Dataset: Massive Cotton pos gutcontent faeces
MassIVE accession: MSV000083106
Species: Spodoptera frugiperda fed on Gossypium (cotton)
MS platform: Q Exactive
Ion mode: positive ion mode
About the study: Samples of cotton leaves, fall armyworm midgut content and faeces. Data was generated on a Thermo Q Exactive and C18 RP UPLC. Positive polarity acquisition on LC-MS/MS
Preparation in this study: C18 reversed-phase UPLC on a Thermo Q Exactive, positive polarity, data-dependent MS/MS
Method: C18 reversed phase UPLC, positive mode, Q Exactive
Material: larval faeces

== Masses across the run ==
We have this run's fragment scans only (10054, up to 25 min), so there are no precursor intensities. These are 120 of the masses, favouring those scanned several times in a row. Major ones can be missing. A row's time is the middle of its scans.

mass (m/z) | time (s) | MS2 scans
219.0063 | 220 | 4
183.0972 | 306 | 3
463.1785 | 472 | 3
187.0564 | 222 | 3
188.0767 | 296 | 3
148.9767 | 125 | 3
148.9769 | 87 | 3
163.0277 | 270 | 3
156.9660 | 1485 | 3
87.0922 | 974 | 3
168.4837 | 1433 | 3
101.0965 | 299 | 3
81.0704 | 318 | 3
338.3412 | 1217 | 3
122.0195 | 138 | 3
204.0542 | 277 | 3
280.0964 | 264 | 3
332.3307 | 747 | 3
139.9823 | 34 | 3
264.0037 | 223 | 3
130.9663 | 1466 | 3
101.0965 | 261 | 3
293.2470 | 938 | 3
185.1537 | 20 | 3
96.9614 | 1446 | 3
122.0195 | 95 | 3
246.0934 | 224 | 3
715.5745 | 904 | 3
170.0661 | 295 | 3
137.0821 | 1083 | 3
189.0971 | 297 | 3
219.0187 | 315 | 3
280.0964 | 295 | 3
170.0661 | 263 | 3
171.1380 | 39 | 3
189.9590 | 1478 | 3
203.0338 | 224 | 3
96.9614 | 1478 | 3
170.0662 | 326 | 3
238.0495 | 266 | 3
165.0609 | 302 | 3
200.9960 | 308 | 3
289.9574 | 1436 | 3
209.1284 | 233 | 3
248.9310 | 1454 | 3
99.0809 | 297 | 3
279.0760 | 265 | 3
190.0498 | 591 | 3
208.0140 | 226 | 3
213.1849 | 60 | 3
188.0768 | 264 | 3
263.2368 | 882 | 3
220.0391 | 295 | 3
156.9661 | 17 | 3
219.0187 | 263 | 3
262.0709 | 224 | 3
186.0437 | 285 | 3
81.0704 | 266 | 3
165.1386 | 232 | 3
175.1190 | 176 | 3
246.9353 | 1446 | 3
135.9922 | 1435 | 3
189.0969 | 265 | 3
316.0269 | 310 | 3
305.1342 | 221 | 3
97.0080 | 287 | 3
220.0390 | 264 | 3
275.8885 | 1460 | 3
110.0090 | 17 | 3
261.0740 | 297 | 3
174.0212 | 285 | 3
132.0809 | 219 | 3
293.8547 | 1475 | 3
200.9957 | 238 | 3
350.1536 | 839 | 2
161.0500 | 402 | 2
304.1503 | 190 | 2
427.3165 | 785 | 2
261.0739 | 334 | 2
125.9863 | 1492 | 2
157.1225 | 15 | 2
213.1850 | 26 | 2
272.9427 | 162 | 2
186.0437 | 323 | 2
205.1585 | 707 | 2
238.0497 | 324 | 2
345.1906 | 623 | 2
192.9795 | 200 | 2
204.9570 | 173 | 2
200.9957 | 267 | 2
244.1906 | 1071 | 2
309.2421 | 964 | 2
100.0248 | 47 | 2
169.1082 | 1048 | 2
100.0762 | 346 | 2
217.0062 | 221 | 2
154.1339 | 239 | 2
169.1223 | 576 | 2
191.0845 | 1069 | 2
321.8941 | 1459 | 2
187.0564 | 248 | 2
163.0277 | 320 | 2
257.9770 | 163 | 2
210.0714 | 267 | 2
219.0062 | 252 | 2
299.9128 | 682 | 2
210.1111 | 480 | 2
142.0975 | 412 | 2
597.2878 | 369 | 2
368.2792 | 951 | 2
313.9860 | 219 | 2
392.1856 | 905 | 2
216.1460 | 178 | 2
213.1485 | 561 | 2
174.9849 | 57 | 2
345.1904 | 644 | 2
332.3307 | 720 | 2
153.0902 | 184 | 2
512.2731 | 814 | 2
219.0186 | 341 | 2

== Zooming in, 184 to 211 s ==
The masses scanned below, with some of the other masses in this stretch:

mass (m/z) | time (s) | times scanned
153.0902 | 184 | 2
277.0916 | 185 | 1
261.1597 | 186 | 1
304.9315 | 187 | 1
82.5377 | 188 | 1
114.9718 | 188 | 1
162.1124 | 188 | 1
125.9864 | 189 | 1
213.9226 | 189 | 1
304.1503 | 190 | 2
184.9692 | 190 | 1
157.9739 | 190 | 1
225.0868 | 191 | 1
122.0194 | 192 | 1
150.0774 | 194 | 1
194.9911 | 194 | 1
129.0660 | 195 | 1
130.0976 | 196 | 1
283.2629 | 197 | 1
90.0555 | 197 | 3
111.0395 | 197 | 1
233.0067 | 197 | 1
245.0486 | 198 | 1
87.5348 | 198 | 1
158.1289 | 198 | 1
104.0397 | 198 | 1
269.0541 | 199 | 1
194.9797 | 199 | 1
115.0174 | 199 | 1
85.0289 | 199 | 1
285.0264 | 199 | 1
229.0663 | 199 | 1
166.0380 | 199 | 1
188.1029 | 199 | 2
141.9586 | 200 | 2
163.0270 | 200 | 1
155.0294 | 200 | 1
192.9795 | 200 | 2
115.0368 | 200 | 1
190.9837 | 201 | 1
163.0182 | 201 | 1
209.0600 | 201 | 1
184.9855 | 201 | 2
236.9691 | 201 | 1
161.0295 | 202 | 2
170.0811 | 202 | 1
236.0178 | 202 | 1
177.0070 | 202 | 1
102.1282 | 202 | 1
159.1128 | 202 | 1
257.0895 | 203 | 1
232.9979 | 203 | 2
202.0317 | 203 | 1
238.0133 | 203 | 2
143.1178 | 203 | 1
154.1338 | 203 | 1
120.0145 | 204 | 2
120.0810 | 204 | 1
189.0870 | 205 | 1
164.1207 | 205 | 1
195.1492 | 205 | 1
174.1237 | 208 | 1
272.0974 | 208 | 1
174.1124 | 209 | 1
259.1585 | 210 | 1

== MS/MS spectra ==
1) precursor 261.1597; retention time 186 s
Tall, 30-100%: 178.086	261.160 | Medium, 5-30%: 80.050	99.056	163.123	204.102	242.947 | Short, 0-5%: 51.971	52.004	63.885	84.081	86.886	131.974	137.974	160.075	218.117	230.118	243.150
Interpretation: Best ion formula, uncertain: C15H21N2O2+.
Fragment ions: 261.160 C15H21N2O2+ precursor; 243.150 C15H19N2O+; 230.118 C14H16NO2+; 218.117 C13H16NO2+; 204.102 C12H14NO2+; 178.086 C10H12NO2+; 163.123 C10H15N2+; 160.075 C10H10NO+; 99.056 C4H7N2O+; 84.081 C5H10N+; 80.050 C5H6N+

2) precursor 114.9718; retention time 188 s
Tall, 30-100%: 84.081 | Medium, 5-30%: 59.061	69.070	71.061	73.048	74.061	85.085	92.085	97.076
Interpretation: Unassigned.

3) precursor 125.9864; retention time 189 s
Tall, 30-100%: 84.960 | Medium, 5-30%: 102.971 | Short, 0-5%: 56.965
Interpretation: Likely calcium adduct ion: CaC3H4NO2+.

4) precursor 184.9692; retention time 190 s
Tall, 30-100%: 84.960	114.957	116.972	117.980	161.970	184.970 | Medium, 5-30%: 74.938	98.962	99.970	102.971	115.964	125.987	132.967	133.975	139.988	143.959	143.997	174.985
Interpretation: Reads as inorganic or metal-containing ion.

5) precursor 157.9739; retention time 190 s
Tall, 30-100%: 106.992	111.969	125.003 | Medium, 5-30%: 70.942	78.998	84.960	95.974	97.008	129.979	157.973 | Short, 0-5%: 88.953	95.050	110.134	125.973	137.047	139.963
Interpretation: Precursor loses CO to 129.979, CH2O2 to 111.969.

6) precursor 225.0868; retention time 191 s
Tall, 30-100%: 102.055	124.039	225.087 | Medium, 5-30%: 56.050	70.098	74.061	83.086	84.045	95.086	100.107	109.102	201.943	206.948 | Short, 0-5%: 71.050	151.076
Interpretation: Composition C10H13N2O4+; not identified further. Class: Carboxylic acids and derivatives.
Fragment ions: 225.087 C10H13N2O4+ precursor; 151.076 C9H11O2+; 124.039 C6H6NO2+; 109.102 C8H13+; 102.055 C4H8NO2+; 95.086 C7H11+; 84.045 C4H6NO+; 83.086 C6H11+; 74.061 C3H8NO+; 71.050 C4H7O+; 56.050 C3H6N+

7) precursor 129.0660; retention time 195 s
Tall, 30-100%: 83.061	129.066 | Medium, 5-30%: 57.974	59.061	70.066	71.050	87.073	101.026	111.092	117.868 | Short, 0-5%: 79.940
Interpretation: Ion C5H9N2O2+, likely [M+H]+ of C5H8N2O2; structure open.
Fragment ions: 129.066 C5H9N2O2+ precursor; 83.061 C4H7N2+; 71.050 C4H7O+; 70.066 C4H8N+; 59.061 C2H7N2+

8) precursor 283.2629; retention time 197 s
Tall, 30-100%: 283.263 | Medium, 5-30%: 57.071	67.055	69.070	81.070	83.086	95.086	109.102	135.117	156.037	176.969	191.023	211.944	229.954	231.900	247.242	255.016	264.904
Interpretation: Composition C18H35O2+; not identified further.
Fragment ions: 283.263 C18H35O2+ precursor; 247.242 C18H31+; 135.117 C10H15+; 109.102 C8H13+; 95.086 C7H11+; 83.086 C6H11+; 81.070 C6H9+; 69.070 C5H9+; 67.055 C5H7+; 57.071 C4H9+

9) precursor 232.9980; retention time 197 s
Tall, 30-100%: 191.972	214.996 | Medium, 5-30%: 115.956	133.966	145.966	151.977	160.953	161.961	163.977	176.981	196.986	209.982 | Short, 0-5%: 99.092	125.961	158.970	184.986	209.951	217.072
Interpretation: Reads as inorganic or metal-containing ion.

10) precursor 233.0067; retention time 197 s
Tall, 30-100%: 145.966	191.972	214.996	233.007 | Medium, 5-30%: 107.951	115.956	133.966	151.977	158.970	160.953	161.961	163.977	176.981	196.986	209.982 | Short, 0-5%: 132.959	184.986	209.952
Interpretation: Reads as inorganic or metal-containing ion.

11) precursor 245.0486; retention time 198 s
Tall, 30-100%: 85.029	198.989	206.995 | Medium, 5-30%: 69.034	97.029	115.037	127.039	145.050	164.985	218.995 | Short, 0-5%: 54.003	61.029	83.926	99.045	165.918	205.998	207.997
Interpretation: Fragments with one fitting formula: 127.039 C6H7O3+, 97.029 C5H5O2+, 85.029 C4H5O2+, 69.034 C4H5O+.

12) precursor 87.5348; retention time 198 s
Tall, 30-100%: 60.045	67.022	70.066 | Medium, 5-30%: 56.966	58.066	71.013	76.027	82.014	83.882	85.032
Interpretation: No confident match or formula.

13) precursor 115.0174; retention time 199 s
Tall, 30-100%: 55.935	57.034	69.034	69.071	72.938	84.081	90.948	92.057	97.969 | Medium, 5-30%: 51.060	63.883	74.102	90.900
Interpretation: Unassigned.

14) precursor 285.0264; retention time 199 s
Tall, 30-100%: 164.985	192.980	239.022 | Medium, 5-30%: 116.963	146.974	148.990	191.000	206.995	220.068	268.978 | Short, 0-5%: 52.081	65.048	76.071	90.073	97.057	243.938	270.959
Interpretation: Likely iron adduct ion: FeC7H17O8+.

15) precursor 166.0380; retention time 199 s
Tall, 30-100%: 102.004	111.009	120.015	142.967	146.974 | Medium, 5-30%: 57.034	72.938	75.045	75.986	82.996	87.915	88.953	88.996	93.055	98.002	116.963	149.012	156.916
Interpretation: Fragments with one fitting formula: 93.055 C3H9O3+, 75.045 C3H7O2+, 57.034 C3H5O+.

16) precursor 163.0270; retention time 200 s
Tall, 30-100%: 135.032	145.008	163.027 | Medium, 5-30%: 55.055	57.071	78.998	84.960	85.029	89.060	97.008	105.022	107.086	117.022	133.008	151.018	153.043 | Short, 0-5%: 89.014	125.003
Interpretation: Precursor loses CO to 135.032. Fragments with one fitting formula: 85.029 C4H5O2+.

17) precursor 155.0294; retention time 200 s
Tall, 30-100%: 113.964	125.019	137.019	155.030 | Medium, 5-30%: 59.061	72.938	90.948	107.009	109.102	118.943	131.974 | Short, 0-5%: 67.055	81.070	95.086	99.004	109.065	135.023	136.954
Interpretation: Precursor loses H2O to 137.019, CH2O to 125.019. Fragments with one fitting formula: 67.055 C5H7+.

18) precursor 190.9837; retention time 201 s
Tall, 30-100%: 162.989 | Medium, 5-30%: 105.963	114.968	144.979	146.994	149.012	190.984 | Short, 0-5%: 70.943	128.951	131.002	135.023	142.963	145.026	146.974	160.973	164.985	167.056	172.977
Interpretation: Precursor loses CO to 162.989, CO2 to 146.994.

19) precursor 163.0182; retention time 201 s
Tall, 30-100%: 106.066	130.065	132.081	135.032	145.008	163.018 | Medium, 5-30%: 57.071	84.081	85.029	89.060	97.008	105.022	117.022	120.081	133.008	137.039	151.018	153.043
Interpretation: Precursor loses H2O to 145.008, CH2O to 133.008. Fragments with one fitting formula: 85.029 C4H5O2+.

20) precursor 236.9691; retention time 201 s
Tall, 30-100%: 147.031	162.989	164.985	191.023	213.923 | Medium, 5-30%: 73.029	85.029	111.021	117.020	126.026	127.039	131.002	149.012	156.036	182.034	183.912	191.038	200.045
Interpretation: Fragments with one fitting formula: 85.029 C4H5O2+.

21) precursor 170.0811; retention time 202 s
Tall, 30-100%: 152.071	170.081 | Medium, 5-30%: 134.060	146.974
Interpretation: Likely pyridoxine, Cc1ncc(CO)c(CO)c1O (C8H11NO3, [M+H]+). Class: Pyridines and derivatives.
Fragment ions: 170.081 C8H12NO3+ precursor; 152.071 C8H10NO2+; 134.060 C8H8NO+
Ranked candidates for C8H11NO3 [M+H]+: pyridoxine, Cc1ncc(CO)c(CO)c1O (89%); other (11%)

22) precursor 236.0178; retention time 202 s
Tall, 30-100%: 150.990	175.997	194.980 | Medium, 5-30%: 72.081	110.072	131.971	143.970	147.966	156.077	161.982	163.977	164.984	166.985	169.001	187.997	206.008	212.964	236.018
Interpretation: Precursor loses C2H4O2 to 175.997.

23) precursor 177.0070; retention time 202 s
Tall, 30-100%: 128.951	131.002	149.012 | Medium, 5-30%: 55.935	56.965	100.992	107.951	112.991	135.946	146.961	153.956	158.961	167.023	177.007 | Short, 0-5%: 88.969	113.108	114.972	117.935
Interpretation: Reads as inorganic or metal-containing ion.

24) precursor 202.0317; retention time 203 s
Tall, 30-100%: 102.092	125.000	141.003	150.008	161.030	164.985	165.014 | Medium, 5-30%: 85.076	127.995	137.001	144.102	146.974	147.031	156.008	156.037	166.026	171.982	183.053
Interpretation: No annotation.

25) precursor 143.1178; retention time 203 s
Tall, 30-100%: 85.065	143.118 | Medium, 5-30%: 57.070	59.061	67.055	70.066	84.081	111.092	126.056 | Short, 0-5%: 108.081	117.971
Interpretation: Composition C7H15N2O+; not identified further.
Fragment ions: 143.118 C7H15N2O+ precursor; 111.092 C6H11N2+; 108.081 C7H10N+; 85.065 C5H9O+; 84.081 C5H10N+; 70.066 C4H8N+; 67.055 C5H7+; 59.061 C2H7N2+; 57.070 C4H9+

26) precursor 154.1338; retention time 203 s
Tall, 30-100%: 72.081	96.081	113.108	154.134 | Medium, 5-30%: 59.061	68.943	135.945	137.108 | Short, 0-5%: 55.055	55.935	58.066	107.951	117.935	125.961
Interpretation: Composition C8H16N3+; not identified further.
Fragment ions: 154.134 C8H16N3+ precursor; 137.108 C8H13N2+; 113.108 C6H13N2+; 96.081 C6H10N+; 72.081 C4H10N+; 59.061 C2H7N2+

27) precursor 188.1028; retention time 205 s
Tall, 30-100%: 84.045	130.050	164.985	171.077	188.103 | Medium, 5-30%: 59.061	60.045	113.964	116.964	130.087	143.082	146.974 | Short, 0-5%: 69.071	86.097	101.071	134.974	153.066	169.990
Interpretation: Ion C7H14N3O3+, likely [M+H]+ of C7H13N3O3; structure open.
Fragment ions: 188.103 C7H14N3O3+ precursor; 171.077 C7H11N2O3+; 153.066 C7H9N2O2+; 143.082 C6H11N2O2+; 130.087 C6H12NO2+; 130.050 C5H8NO3+; 101.071 C4H9N2O+; 86.097 C5H12N+; 84.045 C4H6NO+; 69.071 C5H9+; 60.045 C2H6NO+; 59.061 C2H7N2+
Ranked candidates for C7H13N3O3 [M+H]+: CC(=N)NC(=O)CCC(N)C(=O)O (in silico) (13%); CC(=O)NC(CCC(=N)N)C(=O)O (in silico) (5%); 5-amino-2-(1-aminoethylideneamino)-5-oxopentanoic acid, CC(N)=NC(CCC(N)=O)C(=O)O (5%); other (77%)

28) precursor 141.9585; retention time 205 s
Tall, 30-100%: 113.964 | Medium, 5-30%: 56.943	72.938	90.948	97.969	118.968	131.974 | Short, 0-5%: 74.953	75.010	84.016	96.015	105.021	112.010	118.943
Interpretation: Reads as inorganic or metal-containing ion.

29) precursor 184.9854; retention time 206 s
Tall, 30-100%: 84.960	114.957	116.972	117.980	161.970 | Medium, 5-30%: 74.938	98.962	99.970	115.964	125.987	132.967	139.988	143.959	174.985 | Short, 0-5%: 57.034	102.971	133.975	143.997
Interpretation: Reads as inorganic or metal-containing ion.

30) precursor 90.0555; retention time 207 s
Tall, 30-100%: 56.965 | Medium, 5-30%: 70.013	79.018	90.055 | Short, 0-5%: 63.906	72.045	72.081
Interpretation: Best ion formula, uncertain: C3H8NO2+. Some main peaks are unassigned, so the spectrum may be mixed.

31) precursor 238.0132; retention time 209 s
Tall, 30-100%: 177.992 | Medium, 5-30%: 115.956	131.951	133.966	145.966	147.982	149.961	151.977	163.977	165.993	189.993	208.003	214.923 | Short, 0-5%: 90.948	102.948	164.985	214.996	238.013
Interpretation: Reads as inorganic or metal-containing ion.

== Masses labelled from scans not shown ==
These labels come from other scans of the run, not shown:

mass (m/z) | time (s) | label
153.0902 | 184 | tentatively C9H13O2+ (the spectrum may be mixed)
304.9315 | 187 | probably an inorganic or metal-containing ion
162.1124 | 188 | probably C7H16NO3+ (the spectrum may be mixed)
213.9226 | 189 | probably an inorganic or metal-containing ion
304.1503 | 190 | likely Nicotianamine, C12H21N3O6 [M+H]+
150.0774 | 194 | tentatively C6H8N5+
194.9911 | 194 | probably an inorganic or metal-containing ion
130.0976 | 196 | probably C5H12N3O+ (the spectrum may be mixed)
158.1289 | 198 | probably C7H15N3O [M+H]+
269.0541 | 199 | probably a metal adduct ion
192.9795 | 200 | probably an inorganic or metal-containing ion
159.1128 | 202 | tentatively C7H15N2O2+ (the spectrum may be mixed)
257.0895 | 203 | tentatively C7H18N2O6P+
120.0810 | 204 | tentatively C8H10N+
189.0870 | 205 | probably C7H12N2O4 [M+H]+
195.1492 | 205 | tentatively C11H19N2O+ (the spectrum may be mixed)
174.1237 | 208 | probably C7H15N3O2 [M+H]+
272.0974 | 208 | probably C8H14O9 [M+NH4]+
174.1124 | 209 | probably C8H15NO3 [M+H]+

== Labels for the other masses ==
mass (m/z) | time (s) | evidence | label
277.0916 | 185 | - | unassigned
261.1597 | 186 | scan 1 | tentatively C15H21N2O2+
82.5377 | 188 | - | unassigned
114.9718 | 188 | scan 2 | unassigned
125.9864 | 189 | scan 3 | probably a calcium adduct ion
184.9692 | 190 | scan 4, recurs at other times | probably an inorganic or metal-containing ion (perhaps background, or a peak's tail)
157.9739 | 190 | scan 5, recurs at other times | unassigned (perhaps background, or a peak's tail)
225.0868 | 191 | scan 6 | C10H13N2O4+
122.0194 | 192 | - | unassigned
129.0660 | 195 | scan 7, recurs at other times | probably C5H8N2O2 [M+H]+ (perhaps background, or a peak's tail)
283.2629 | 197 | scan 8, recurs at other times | C18H35O2+ (perhaps background, or a peak's tail)
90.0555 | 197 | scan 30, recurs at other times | tentatively C3H8NO2+ (the spectrum may be mixed) (perhaps background, or a peak's tail)
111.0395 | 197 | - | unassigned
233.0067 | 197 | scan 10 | probably an inorganic or metal-containing ion
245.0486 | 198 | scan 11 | unassigned
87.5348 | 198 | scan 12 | unassigned
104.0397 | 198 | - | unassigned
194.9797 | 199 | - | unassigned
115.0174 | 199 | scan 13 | unassigned
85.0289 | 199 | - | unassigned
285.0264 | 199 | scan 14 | probably an iron adduct ion
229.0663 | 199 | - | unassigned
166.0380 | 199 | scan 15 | unassigned
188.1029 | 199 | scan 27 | probably C7H13N3O3 [M+H]+
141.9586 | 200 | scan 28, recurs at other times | probably an inorganic or metal-containing ion (perhaps background, or a peak's tail)
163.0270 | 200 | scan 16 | unassigned
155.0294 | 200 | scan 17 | unassigned
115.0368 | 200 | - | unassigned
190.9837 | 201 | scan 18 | unassigned
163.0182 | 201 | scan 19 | unassigned
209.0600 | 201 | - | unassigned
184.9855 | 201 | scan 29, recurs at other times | probably an inorganic or metal-containing ion (perhaps background, or a peak's tail)
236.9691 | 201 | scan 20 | unassigned
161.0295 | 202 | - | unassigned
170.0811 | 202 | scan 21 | likely pyridoxine, C8H11NO3 [M+H]+
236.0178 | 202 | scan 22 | unassigned
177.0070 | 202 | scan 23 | probably an inorganic or metal-containing ion
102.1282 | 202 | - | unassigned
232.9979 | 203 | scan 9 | probably an inorganic or metal-containing ion
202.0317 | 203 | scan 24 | unassigned
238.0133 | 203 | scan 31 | probably an inorganic or metal-containing ion
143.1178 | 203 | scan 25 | C7H15N2O+
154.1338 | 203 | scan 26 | C8H16N3+
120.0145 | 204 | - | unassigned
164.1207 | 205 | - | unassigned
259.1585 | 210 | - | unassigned